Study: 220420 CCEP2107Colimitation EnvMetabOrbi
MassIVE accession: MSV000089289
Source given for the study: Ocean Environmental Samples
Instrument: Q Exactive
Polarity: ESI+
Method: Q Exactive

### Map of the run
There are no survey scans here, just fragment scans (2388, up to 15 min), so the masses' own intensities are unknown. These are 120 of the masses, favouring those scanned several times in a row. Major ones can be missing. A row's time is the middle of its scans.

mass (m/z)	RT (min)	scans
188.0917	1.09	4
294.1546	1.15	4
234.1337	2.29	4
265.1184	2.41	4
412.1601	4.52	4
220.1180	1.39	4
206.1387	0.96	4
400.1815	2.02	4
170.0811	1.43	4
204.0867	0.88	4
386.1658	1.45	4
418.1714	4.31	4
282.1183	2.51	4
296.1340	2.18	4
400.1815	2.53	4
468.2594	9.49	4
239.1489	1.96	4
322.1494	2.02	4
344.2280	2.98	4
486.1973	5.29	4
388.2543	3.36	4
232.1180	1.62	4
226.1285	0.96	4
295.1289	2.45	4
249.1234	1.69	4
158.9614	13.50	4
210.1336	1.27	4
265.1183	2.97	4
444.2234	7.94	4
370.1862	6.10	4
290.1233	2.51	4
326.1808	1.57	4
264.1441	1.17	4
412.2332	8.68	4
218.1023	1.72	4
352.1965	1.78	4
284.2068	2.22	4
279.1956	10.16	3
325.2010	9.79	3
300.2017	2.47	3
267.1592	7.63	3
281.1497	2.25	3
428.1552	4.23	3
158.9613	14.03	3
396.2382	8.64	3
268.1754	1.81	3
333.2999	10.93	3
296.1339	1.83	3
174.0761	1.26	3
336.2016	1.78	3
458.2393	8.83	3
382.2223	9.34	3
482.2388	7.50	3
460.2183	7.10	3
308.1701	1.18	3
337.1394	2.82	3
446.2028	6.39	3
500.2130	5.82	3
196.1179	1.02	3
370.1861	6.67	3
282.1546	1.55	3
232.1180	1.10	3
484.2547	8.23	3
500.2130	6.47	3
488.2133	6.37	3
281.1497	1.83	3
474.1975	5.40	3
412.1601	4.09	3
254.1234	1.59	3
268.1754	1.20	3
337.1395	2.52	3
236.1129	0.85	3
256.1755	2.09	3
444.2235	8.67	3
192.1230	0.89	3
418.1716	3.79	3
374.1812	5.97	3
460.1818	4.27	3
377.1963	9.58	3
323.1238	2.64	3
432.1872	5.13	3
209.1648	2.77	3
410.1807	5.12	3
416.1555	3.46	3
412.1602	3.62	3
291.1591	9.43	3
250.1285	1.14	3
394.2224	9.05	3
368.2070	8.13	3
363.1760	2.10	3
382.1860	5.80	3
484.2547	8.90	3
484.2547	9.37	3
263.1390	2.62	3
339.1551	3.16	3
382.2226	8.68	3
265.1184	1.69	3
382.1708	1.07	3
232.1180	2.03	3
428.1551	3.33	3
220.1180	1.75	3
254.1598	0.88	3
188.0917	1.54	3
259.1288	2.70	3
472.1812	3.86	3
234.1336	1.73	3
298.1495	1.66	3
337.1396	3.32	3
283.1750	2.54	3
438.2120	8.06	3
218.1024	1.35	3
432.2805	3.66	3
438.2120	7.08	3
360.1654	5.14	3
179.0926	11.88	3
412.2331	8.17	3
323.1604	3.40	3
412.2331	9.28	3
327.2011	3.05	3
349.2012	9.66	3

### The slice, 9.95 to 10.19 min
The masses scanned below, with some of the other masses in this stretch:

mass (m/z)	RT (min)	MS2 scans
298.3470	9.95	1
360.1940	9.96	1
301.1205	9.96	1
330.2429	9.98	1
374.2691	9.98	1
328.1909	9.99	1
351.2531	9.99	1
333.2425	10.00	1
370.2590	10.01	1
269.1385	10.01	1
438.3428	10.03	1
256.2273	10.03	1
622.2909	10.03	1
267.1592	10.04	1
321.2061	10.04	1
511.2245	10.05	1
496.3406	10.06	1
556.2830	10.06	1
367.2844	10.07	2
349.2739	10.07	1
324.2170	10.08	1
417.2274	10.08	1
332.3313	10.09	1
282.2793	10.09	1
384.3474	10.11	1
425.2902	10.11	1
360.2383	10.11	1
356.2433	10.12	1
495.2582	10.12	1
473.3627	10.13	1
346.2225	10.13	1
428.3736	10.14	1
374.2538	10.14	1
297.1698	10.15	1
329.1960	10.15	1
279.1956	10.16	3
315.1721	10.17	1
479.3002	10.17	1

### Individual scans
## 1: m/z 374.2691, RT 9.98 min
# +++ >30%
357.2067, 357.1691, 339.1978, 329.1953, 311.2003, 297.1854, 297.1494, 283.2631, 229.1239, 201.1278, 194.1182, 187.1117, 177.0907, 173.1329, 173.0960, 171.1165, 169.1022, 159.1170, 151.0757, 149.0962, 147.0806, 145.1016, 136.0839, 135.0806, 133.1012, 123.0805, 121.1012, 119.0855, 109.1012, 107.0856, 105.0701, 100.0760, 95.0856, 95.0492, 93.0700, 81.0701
Tentative composition C23H36NO3+.
Assigned peaks: m/z 311.2003 C21H27O2+; m/z 297.1854 C20H25O2+; m/z 201.1278 C14H17O+; m/z 194.1182 C11H16NO2+; m/z 187.1117 C13H15O+; m/z 177.0907 C11H13O2+; m/z 173.1329 C13H17+; m/z 173.0960 C12H13O+; m/z 171.1165 C13H15+; m/z 169.1022 C13H13+; m/z 159.1170 C12H15+; m/z 151.0757 C9H11O2+; m/z 149.0962 C10H13O+; m/z 147.0806 C10H11O+; m/z 145.1016 C11H13+; m/z 135.0806 C9H11O+; m/z 133.1012 C10H13+; m/z 123.0805 C8H11O+; m/z 121.1012 C9H13+; m/z 119.0855 C9H11+; m/z 109.1012 C8H13+; m/z 107.0856 C8H11+; m/z 105.0701 C8H9+; m/z 100.0760 C5H10NO+; m/z 95.0856 C7H11+; m/z 95.0492 C6H7O+; m/z 93.0700 C7H9+; m/z 81.0701 C6H9+

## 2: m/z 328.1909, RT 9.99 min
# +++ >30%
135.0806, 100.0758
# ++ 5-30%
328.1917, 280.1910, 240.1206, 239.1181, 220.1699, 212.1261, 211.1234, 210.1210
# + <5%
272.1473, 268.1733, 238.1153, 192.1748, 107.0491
Ion formula C20H26NO3+; adduct and structure open.
Assigned peaks: m/z 328.1917 C20H26NO3+ (precursor); m/z 220.1699 C14H22NO+; m/z 135.0806 C9H11O+; m/z 100.0758 C5H10NO+

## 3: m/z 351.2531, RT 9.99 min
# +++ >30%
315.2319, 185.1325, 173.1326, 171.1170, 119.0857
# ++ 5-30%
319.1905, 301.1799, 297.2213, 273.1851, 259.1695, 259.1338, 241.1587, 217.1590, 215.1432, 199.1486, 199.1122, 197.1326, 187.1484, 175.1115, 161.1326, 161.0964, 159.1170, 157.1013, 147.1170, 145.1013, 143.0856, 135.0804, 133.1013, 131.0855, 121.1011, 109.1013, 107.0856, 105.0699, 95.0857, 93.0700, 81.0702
Ion formula C21H35O4+; adduct and structure open.
Assigned peaks: m/z 315.2319 C21H31O2+; m/z 297.2213 C21H29O+; m/z 273.1851 C18H25O2+; m/z 217.1590 C15H21O+; m/z 187.1484 C14H19+; m/z 185.1325 C14H17+; m/z 175.1115 C12H15O+; m/z 173.1326 C13H17+; m/z 171.1170 C13H15+; m/z 161.1326 C12H17+; m/z 161.0964 C11H13O+; m/z 159.1170 C12H15+; m/z 157.1013 C12H13+; m/z 147.1170 C11H15+; m/z 145.1013 C11H13+; m/z 143.0856 C11H11+; m/z 135.0804 C9H11O+; m/z 133.1013 C10H13+; m/z 131.0855 C10H11+; m/z 121.1011 C9H13+; m/z 119.0857 C9H11+; m/z 109.1013 C8H13+; m/z 107.0856 C8H11+; m/z 105.0699 C8H9+; m/z 95.0857 C7H11+; m/z 93.0700 C7H9+; m/z 81.0702 C6H9+

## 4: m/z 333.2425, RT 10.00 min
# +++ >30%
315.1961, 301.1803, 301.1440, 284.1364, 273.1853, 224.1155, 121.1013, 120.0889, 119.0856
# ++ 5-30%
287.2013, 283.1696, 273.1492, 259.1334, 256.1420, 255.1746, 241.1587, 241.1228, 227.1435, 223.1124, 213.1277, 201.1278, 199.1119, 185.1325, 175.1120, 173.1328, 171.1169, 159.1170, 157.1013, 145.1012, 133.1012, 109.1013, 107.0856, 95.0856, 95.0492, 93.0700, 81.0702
Ion formula C21H33O3+; adduct and structure open.
Chance of each structure for C21H32O3 [M+H]+: 21-Hydroxypregnenolone, CC12CCC(O)CC1=CCC1C2CCC2(C)C(C(=O)CO)CCC12 (18%); 5beta-dihydrodeoxycorticosterone, CC12CCC(=O)CC1CCC1C2CCC2(C)C(C(=O)CO)CCC12 (11%); COC(=O)C1(C)CCCC2(C)C1CCC13C2CC1C1(C(C)C)OC31 (6%); CC12CCC(O)CC1=CCC1C2CCC2(C)C1CCC21OCCO1 (6%); 16alpha-hydroxypregnenolone, CC(=O)C1C(O)CC2C3CC=C4CC(O)CCC4(C)C3CCC21C (4%); something else (55%)
Assigned peaks: m/z 287.2013 C19H27O2+; m/z 273.1853 C18H25O2+; m/z 255.1746 C18H23O+; m/z 201.1278 C14H17O+; m/z 185.1325 C14H17+; m/z 175.1120 C12H15O+; m/z 173.1328 C13H17+; m/z 171.1169 C13H15+; m/z 159.1170 C12H15+; m/z 157.1013 C12H13+; m/z 145.1012 C11H13+; m/z 133.1012 C10H13+; m/z 121.1013 C9H13+; m/z 119.0856 C9H11+; m/z 109.1013 C8H13+; m/z 107.0856 C8H11+; m/z 95.0856 C7H11+; m/z 95.0492 C6H7O+; m/z 93.0700 C7H9+; m/z 81.0702 C6H9+

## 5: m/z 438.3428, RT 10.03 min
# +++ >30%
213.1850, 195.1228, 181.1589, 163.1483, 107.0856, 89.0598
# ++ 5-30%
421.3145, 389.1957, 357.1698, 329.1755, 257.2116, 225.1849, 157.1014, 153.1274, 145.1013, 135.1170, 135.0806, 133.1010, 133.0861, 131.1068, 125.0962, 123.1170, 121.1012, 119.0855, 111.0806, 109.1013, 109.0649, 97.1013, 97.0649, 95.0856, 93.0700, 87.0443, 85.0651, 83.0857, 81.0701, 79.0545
Likely formula C22H44O7 ([M+NH4]+, ion C22H48NO7+).
Assigned peaks: m/z 225.1849 C14H25O2+; m/z 213.1850 C13H25O2+; m/z 195.1228 C8H19O5+; m/z 181.1589 C12H21O+; m/z 163.1483 C12H19+; m/z 157.1014 C12H13+; m/z 153.1274 C10H17O+; m/z 145.1013 C11H13+; m/z 135.1170 C10H15+; m/z 135.0806 C9H11O+; m/z 133.1010 C10H13+; m/z 133.0861 C6H13O3+; m/z 131.1068 C7H15O2+; m/z 125.0962 C8H13O+; m/z 123.1170 C9H15+; m/z 121.1012 C9H13+; m/z 119.0855 C9H11+; m/z 111.0806 C7H11O+; m/z 109.1013 C8H13+; m/z 109.0649 C7H9O+; m/z 107.0856 C8H11+; m/z 97.1013 C7H13+; m/z 97.0649 C6H9O+; m/z 95.0856 C7H11+; m/z 93.0700 C7H9+; m/z 89.0598 C4H9O2+; m/z 87.0443 C4H7O2+; m/z 85.0651 C5H9O+; m/z 83.0857 C6H11+; m/z 81.0701 C6H9+; m/z 79.0545 C6H7+

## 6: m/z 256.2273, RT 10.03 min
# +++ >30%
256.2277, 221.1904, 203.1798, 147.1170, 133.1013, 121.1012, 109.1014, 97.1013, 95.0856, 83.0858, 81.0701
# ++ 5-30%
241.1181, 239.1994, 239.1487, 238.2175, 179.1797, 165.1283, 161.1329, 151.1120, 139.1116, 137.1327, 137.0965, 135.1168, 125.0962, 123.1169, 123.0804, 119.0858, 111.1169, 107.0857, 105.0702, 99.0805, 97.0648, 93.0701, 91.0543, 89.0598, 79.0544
Ion formula C15H30NO2+; adduct and structure open.
Assigned peaks: m/z 256.2277 C15H30NO2+ (precursor); m/z 238.2175 C15H28NO+; m/z 221.1904 C15H25O+; m/z 203.1798 C15H23+; m/z 179.1797 C13H23+; m/z 161.1329 C12H17+; m/z 139.1116 C9H15O+; m/z 137.1327 C10H17+; m/z 137.0965 C9H13O+; m/z 135.1168 C10H15+; m/z 133.1013 C10H13+; m/z 125.0962 C8H13O+; m/z 123.1169 C9H15+; m/z 123.0804 C8H11O+; m/z 121.1012 C9H13+; m/z 119.0858 C9H11+; m/z 111.1169 C8H15+; m/z 109.1014 C8H13+; m/z 107.0857 C8H11+; m/z 105.0702 C8H9+; m/z 99.0805 C6H11O+; m/z 97.1013 C7H13+; m/z 97.0648 C6H9O+; m/z 95.0856 C7H11+; m/z 93.0701 C7H9+; m/z 91.0543 C7H7+; m/z 83.0858 C6H11+; m/z 81.0701 C6H9+; m/z 79.0544 C6H7+

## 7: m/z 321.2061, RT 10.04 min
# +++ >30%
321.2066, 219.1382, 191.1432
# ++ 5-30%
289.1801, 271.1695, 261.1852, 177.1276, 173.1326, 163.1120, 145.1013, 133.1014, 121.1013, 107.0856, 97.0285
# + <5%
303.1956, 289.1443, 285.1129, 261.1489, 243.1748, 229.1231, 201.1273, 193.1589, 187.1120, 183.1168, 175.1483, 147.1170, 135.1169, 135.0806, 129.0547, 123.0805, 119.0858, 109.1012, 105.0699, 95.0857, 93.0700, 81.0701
Ion formula C19H29O4+; adduct and structure open.
Assigned peaks: m/z 321.2066 C19H29O4+ (precursor); m/z 303.1956 C19H27O3+; m/z 289.1801 C18H25O3+; m/z 271.1695 C18H23O2+; m/z 261.1852 C17H25O2+; m/z 261.1489 C16H21O3+; m/z 243.1748 C17H23O+; m/z 219.1382 C14H19O2+; m/z 201.1273 C14H17O+; m/z 191.1432 C13H19O+; m/z 187.1120 C13H15O+; m/z 177.1276 C12H17O+; m/z 175.1483 C13H19+; m/z 173.1326 C13H17+; m/z 163.1120 C11H15O+; m/z 147.1170 C11H15+; m/z 145.1013 C11H13+; m/z 135.1169 C10H15+; m/z 135.0806 C9H11O+; m/z 133.1014 C10H13+; m/z 129.0547 C6H9O3+; m/z 123.0805 C8H11O+; m/z 121.1013 C9H13+; m/z 119.0858 C9H11+; m/z 109.1012 C8H13+; m/z 107.0856 C8H11+; m/z 97.0285 C5H5O2+; m/z 95.0857 C7H11+; m/z 93.0700 C7H9+; m/z 81.0701 C6H9+

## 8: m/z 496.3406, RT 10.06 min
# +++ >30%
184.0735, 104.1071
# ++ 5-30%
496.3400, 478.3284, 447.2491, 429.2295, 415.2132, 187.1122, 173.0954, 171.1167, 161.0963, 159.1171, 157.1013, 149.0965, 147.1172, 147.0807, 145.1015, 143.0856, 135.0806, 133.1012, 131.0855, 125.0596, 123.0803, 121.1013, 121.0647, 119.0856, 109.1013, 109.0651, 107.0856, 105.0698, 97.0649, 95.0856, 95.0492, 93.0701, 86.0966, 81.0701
Level 3: LPC 16:0 | C24H50NO7P | [M+H]+.
Assigned peaks: m/z 496.3400 C24H51NO7P+ (precursor); m/z 478.3284 C24H49NO6P+; m/z 187.1122 C13H15O+; m/z 184.0735 C5H15NO4P+; m/z 173.0954 C12H13O+; m/z 171.1167 C13H15+; m/z 161.0963 C11H13O+; m/z 159.1171 C12H15+; m/z 157.1013 C12H13+; m/z 149.0965 C10H13O+; m/z 147.1172 C11H15+; m/z 147.0807 C10H11O+; m/z 145.1015 C11H13+; m/z 143.0856 C11H11+; m/z 135.0806 C9H11O+; m/z 133.1012 C10H13+; m/z 131.0855 C10H11+; m/z 125.0596 C7H9O2+; m/z 123.0803 C8H11O+; m/z 121.1013 C9H13+; m/z 121.0647 C8H9O+; m/z 119.0856 C9H11+; m/z 109.1013 C8H13+; m/z 109.0651 C7H9O+; m/z 107.0856 C8H11+; m/z 105.0698 C8H9+; m/z 104.1071 C5H14NO+; m/z 97.0649 C6H9O+; m/z 95.0856 C7H11+; m/z 95.0492 C6H7O+; m/z 93.0701 C7H9+; m/z 86.0966 C5H12N+; m/z 81.0701 C6H9+

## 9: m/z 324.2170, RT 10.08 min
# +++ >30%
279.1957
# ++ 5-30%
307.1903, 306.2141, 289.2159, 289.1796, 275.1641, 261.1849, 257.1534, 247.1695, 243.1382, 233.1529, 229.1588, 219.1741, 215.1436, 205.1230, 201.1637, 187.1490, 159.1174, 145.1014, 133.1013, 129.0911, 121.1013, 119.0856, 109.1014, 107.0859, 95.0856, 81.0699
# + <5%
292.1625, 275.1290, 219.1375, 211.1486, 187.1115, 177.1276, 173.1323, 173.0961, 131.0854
Tentative composition C18H30NO4+. This scan alone may not settle the call.
Assigned peaks: m/z 307.1903 C18H27O4+; m/z 289.1796 C18H25O3+; m/z 279.1957 C17H27O3+; m/z 275.1641 C17H23O3+; m/z 261.1849 C17H25O2+; m/z 257.1534 C17H21O2+; m/z 247.1695 C16H23O2+; m/z 243.1382 C16H19O2+; m/z 233.1529 C15H21O2+; m/z 229.1588 C16H21O+; m/z 219.1741 C15H23O+; m/z 219.1375 C14H19O2+; m/z 215.1436 C15H19O+; m/z 211.1486 C16H19+; m/z 205.1230 C13H17O2+; m/z 201.1637 C15H21+; m/z 187.1490 C14H19+; m/z 177.1276 C12H17O+; m/z 173.1323 C13H17+; m/z 173.0961 C12H13O+; m/z 159.1174 C12H15+; m/z 145.1014 C11H13+; m/z 133.1013 C10H13+; m/z 131.0854 C10H11+; m/z 129.0911 C7H13O2+; m/z 121.1013 C9H13+; m/z 119.0856 C9H11+; m/z 109.1014 C8H13+; m/z 107.0859 C8H11+; m/z 95.0856 C7H11+; m/z 81.0699 C6H9+

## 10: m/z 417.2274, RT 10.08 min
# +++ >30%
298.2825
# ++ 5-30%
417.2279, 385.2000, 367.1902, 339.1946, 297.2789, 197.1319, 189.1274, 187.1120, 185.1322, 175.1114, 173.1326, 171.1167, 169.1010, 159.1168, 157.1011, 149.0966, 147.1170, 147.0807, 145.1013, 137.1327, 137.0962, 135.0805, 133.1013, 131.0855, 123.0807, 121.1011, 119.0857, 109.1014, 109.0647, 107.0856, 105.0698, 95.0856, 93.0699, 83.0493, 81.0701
Tentative composition C24H33O6+.
Assigned peaks: m/z 417.2279 C24H33O6+ (precursor); m/z 385.2000 C23H29O5+; m/z 367.1902 C23H27O4+; m/z 339.1946 C22H27O3+; m/z 197.1319 C15H17+; m/z 189.1274 C13H17O+; m/z 187.1120 C13H15O+; m/z 185.1322 C14H17+; m/z 175.1114 C12H15O+; m/z 173.1326 C13H17+; m/z 171.1167 C13H15+; m/z 169.1010 C13H13+; m/z 159.1168 C12H15+; m/z 157.1011 C12H13+; m/z 149.0966 C10H13O+; m/z 147.1170 C11H15+; m/z 147.0807 C10H11O+; m/z 145.1013 C11H13+; m/z 137.1327 C10H17+; m/z 137.0962 C9H13O+; m/z 135.0805 C9H11O+; m/z 133.1013 C10H13+; m/z 131.0855 C10H11+; m/z 123.0807 C8H11O+; m/z 121.1011 C9H13+; m/z 119.0857 C9H11+; m/z 109.1014 C8H13+; m/z 109.0647 C7H9O+; m/z 107.0856 C8H11+; m/z 105.0698 C8H9+; m/z 95.0856 C7H11+; m/z 93.0699 C7H9+; m/z 83.0493 C5H7O+; m/z 81.0701 C6H9+

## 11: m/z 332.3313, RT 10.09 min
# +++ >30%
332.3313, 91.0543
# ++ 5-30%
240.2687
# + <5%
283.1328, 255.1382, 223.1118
[M]+ of C23H42N: Benzyl-dimethyl-tetradecylammonium, CCCCCCCCCCCCCC[N+](C)(C)Cc1ccccc1, or an isomer much like it. Likely class: Benzene and substituted derivatives.
Assigned peaks: m/z 332.3313 C23H42N+ (precursor); m/z 240.2687 C16H34N+; m/z 91.0543 C7H7+

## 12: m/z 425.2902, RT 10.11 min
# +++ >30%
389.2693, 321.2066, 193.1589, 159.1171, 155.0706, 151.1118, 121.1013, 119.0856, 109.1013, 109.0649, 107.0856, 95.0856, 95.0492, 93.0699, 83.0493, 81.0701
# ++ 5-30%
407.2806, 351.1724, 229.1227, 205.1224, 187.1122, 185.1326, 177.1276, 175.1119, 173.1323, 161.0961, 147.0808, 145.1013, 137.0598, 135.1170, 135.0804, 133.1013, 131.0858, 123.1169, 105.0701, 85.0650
Ion formula C24H41O6+; adduct and structure open.
Assigned peaks: m/z 407.2806 C24H39O5+; m/z 389.2693 C24H37O4+; m/z 321.2066 C19H29O4+; m/z 229.1227 C15H17O2+; m/z 205.1224 C13H17O2+; m/z 193.1589 C13H21O+; m/z 187.1122 C13H15O+; m/z 185.1326 C14H17+; m/z 177.1276 C12H17O+; m/z 175.1119 C12H15O+; m/z 173.1323 C13H17+; m/z 161.0961 C11H13O+; m/z 159.1171 C12H15+; m/z 155.0706 C8H11O3+; m/z 151.1118 C10H15O+; m/z 147.0808 C10H11O+; m/z 145.1013 C11H13+; m/z 137.0598 C8H9O2+; m/z 135.1170 C10H15+; m/z 135.0804 C9H11O+; m/z 133.1013 C10H13+; m/z 131.0858 C10H11+; m/z 123.1169 C9H15+; m/z 121.1013 C9H13+; m/z 119.0856 C9H11+; m/z 109.1013 C8H13+; m/z 109.0649 C7H9O+; m/z 107.0856 C8H11+; m/z 105.0701 C8H9+; m/z 95.0856 C7H11+; m/z 95.0492 C6H7O+; m/z 93.0699 C7H9+; m/z 85.0650 C5H9O+; m/z 83.0493 C5H7O+; m/z 81.0701 C6H9+

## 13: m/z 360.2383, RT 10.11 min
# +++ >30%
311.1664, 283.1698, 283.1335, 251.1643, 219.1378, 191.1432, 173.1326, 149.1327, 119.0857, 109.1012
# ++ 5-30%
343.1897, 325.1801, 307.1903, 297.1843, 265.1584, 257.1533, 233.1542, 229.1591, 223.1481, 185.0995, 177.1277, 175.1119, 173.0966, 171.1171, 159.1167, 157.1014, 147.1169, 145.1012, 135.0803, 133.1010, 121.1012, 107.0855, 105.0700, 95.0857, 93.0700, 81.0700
Likely formula C18H30O6 ([M+NH4]+, ion C18H34NO6+).
Assigned peaks: m/z 307.1903 C18H27O4+; m/z 257.1533 C17H21O2+; m/z 251.1643 C15H23O3+; m/z 233.1542 C15H21O2+; m/z 229.1591 C16H21O+; m/z 191.1432 C13H19O+; m/z 177.1277 C12H17O+; m/z 175.1119 C12H15O+; m/z 173.1326 C13H17+; m/z 173.0966 C12H13O+; m/z 171.1171 C13H15+; m/z 159.1167 C12H15+; m/z 157.1014 C12H13+; m/z 149.1327 C11H17+; m/z 147.1169 C11H15+; m/z 145.1012 C11H13+; m/z 135.0803 C9H11O+; m/z 133.1010 C10H13+; m/z 121.1012 C9H13+; m/z 119.0857 C9H11+; m/z 109.1012 C8H13+; m/z 107.0855 C8H11+; m/z 105.0700 C8H9+; m/z 95.0857 C7H11+; m/z 93.0700 C7H9+; m/z 81.0700 C6H9+

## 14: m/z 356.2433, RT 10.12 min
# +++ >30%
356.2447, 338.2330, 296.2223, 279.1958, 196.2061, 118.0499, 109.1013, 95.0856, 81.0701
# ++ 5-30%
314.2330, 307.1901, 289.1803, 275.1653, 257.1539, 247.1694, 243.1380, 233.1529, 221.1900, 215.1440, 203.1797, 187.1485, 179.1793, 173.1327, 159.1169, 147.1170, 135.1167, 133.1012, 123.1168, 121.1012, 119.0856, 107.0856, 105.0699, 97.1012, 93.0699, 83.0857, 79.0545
Ion formula C19H34NO5+; adduct and structure open.
Assigned peaks: m/z 356.2447 C19H34NO5+ (precursor); m/z 338.2330 C19H32NO4+; m/z 314.2330 C17H32NO4+; m/z 307.1901 C18H27O4+; m/z 296.2223 C17H30NO3+; m/z 289.1803 C18H25O3+; m/z 279.1958 C17H27O3+; m/z 275.1653 C17H23O3+; m/z 257.1539 C17H21O2+; m/z 247.1694 C16H23O2+; m/z 243.1380 C16H19O2+; m/z 221.1900 C15H25O+; m/z 203.1797 C15H23+; m/z 196.2061 C13H26N+; m/z 187.1485 C14H19+; m/z 179.1793 C13H23+; m/z 173.1327 C13H17+; m/z 159.1169 C12H15+; m/z 147.1170 C11H15+; m/z 135.1167 C10H15+; m/z 133.1012 C10H13+; m/z 123.1168 C9H15+; m/z 121.1012 C9H13+; m/z 119.0856 C9H11+; m/z 118.0499 C4H8NO3+; m/z 109.1013 C8H13+; m/z 107.0856 C8H11+; m/z 105.0699 C8H9+; m/z 97.1012 C7H13+; m/z 95.0856 C7H11+; m/z 93.0699 C7H9+; m/z 83.0857 C6H11+; m/z 81.0701 C6H9+; m/z 79.0545 C6H7+

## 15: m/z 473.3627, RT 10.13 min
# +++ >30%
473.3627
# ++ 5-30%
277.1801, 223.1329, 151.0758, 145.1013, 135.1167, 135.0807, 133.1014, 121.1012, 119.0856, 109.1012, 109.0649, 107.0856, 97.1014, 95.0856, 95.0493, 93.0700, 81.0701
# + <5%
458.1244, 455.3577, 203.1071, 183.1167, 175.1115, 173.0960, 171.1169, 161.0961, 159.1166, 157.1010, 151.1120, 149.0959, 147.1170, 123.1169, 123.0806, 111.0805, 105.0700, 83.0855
Ion formula C30H49O4+; adduct and structure open.
Assigned peaks: m/z 473.3627 C30H49O4+ (precursor); m/z 277.1801 C17H25O3+; m/z 223.1329 C13H19O3+; m/z 203.1071 C13H15O2+; m/z 183.1167 C14H15+; m/z 175.1115 C12H15O+; m/z 173.0960 C12H13O+; m/z 171.1169 C13H15+; m/z 161.0961 C11H13O+; m/z 159.1166 C12H15+; m/z 157.1010 C12H13+; m/z 151.1120 C10H15O+; m/z 151.0758 C9H11O2+; m/z 149.0959 C10H13O+; m/z 147.1170 C11H15+; m/z 145.1013 C11H13+; m/z 135.1167 C10H15+; m/z 135.0807 C9H11O+; m/z 133.1014 C10H13+; m/z 123.1169 C9H15+; m/z 123.0806 C8H11O+; m/z 121.1012 C9H13+; m/z 119.0856 C9H11+; m/z 111.0805 C7H11O+; m/z 109.1012 C8H13+; m/z 109.0649 C7H9O+; m/z 107.0856 C8H11+; m/z 105.0700 C8H9+; m/z 97.1014 C7H13+; m/z 95.0856 C7H11+; m/z 95.0493 C6H7O+; m/z 93.0700 C7H9+; m/z 83.0855 C6H11+; m/z 81.0701 C6H9+

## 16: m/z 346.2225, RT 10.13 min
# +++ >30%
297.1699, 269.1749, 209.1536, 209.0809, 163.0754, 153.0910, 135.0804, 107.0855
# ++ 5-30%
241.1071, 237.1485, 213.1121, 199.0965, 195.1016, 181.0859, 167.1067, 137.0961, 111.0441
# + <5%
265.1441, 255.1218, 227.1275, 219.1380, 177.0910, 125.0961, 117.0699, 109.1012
Likely formula C17H28O6 ([M+NH4]+, ion C17H32NO6+).
Assigned peaks: m/z 297.1699 C16H25O5+; m/z 269.1749 C15H25O4+; m/z 237.1485 C14H21O3+; m/z 219.1380 C14H19O2+; m/z 213.1121 C11H17O4+; m/z 209.1536 C13H21O2+; m/z 199.0965 C10H15O4+; m/z 181.0859 C10H13O3+; m/z 177.0910 C11H13O2+; m/z 167.1067 C10H15O2+; m/z 163.0754 C10H11O2+; m/z 153.0910 C9H13O2+; m/z 137.0961 C9H13O+; m/z 135.0804 C9H11O+; m/z 125.0961 C8H13O+; m/z 111.0441 C6H7O2+; m/z 107.0855 C8H11+

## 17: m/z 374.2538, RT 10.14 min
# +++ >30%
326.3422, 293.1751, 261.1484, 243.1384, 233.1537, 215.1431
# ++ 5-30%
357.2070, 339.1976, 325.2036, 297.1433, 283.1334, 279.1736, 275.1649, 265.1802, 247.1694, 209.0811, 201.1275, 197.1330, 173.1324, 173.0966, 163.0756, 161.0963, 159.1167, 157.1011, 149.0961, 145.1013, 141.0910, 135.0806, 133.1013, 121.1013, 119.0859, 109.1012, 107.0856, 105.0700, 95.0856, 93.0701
Likely formula C19H32O6 ([M+NH4]+, ion C19H36NO6+).
Assigned peaks: m/z 293.1751 C17H25O4+; m/z 275.1649 C17H23O3+; m/z 265.1802 C16H25O3+; m/z 261.1484 C16H21O3+; m/z 247.1694 C16H23O2+; m/z 243.1384 C16H19O2+; m/z 201.1275 C14H17O+; m/z 197.1330 C15H17+; m/z 173.1324 C13H17+; m/z 173.0966 C12H13O+; m/z 163.0756 C10H11O2+; m/z 161.0963 C11H13O+; m/z 159.1167 C12H15+; m/z 157.1011 C12H13+; m/z 149.0961 C10H13O+; m/z 145.1013 C11H13+; m/z 141.0910 C8H13O2+; m/z 135.0806 C9H11O+; m/z 133.1013 C10H13+; m/z 121.1013 C9H13+; m/z 119.0859 C9H11+; m/z 109.1012 C8H13+; m/z 107.0856 C8H11+; m/z 105.0700 C8H9+; m/z 95.0856 C7H11+; m/z 93.0701 C7H9+

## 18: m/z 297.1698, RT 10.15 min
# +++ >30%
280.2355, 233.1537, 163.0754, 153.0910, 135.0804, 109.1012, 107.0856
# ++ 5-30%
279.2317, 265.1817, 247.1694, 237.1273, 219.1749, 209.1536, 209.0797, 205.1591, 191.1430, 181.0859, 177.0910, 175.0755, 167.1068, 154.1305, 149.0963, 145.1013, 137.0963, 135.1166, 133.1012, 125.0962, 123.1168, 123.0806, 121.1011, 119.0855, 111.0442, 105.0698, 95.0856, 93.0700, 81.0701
Ion formula C16H25O5+; adduct and structure open.
Assigned peaks: m/z 233.1537 C15H21O2+; m/z 219.1749 C15H23O+; m/z 209.1536 C13H21O2+; m/z 205.1591 C14H21O+; m/z 191.1430 C13H19O+; m/z 181.0859 C10H13O3+; m/z 177.0910 C11H13O2+; m/z 167.1068 C10H15O2+; m/z 163.0754 C10H11O2+; m/z 153.0910 C9H13O2+; m/z 149.0963 C10H13O+; m/z 145.1013 C11H13+; m/z 137.0963 C9H13O+; m/z 135.1166 C10H15+; m/z 135.0804 C9H11O+; m/z 133.1012 C10H13+; m/z 125.0962 C8H13O+; m/z 123.1168 C9H15+; m/z 123.0806 C8H11O+; m/z 121.1011 C9H13+; m/z 119.0855 C9H11+; m/z 111.0442 C6H7O2+; m/z 109.1012 C8H13+; m/z 107.0856 C8H11+; m/z 105.0698 C8H9+; m/z 95.0856 C7H11+; m/z 93.0700 C7H9+; m/z 81.0701 C6H9+

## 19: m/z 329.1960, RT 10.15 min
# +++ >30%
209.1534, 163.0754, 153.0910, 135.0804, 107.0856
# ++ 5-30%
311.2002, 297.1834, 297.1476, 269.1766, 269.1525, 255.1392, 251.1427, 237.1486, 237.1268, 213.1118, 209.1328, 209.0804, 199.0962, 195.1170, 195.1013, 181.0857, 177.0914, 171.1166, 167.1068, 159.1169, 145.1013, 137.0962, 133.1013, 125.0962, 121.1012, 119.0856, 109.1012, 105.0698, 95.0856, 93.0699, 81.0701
Elutes with scan 16, and together they fit one molecule, C17H28O6, as [M+NH4]+ there and [M+H]+ here. That would make the ion C17H29O6+.
Assigned peaks: m/z 237.1486 C14H21O3+; m/z 213.1118 C11H17O4+; m/z 209.1534 C13H21O2+; m/z 209.1328 C16H17+; m/z 199.0962 C10H15O4+; m/z 195.1170 C15H15+; m/z 195.1013 C11H15O3+; m/z 181.0857 C10H13O3+; m/z 177.0914 C11H13O2+; m/z 171.1166 C13H15+; m/z 167.1068 C10H15O2+; m/z 163.0754 C10H11O2+; m/z 159.1169 C12H15+; m/z 153.0910 C9H13O2+; m/z 145.1013 C11H13+; m/z 137.0962 C9H13O+; m/z 135.0804 C9H11O+; m/z 133.1013 C10H13+; m/z 125.0962 C8H13O+; m/z 121.1012 C9H13+; m/z 119.0856 C9H11+; m/z 109.1012 C8H13+; m/z 107.0856 C8H11+; m/z 105.0698 C8H9+; m/z 95.0856 C7H11+; m/z 93.0699 C7H9+; m/z 81.0701 C6H9+

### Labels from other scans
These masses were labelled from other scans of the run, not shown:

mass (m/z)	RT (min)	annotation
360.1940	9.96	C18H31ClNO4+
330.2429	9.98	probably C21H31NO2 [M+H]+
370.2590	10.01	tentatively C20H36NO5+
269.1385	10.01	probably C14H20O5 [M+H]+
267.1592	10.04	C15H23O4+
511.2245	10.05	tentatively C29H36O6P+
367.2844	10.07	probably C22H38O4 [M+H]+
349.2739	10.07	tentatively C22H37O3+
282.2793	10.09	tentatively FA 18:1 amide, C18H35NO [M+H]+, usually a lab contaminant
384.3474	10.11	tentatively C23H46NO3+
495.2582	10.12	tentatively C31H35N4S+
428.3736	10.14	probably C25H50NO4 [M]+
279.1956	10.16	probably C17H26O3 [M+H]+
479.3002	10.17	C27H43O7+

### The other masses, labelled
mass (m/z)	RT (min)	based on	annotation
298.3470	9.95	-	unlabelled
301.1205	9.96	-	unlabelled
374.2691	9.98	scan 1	tentatively C23H36NO3+
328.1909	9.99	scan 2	C20H26NO3+
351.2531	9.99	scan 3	C21H35O4+
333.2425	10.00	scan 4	C21H33O3+
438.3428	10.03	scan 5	probably C22H44O7 [M+NH4]+
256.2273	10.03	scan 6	C15H30NO2+
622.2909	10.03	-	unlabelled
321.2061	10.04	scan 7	C19H29O4+
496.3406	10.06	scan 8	LPC 16:0, C24H50NO7P [M+H]+
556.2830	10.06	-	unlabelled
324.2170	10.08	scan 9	tentatively C18H30NO4+
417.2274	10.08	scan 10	tentatively C24H33O6+
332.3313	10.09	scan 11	Benzyl-dimethyl-tetradecylammonium or an isomer, C23H42N [M]+, usually a lab contaminant
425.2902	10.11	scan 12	C24H41O6+
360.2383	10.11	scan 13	probably C18H30O6 [M+NH4]+
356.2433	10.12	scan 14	C19H34NO5+
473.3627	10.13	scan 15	C30H49O4+
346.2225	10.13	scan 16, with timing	probably [M+NH4]+ of the molecule that gives 329.1960 (C17H28O6)
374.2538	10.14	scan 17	probably C19H32O6 [M+NH4]+
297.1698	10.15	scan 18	C16H25O5+
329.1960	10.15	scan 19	probably C17H28O6 [M+H]+
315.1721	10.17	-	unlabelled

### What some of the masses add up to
- At 10.15 min, 2 masses probably come from one molecule, C17H28O6: 329.1960 [M+H]+ and 346.2225 [M+NH4]+.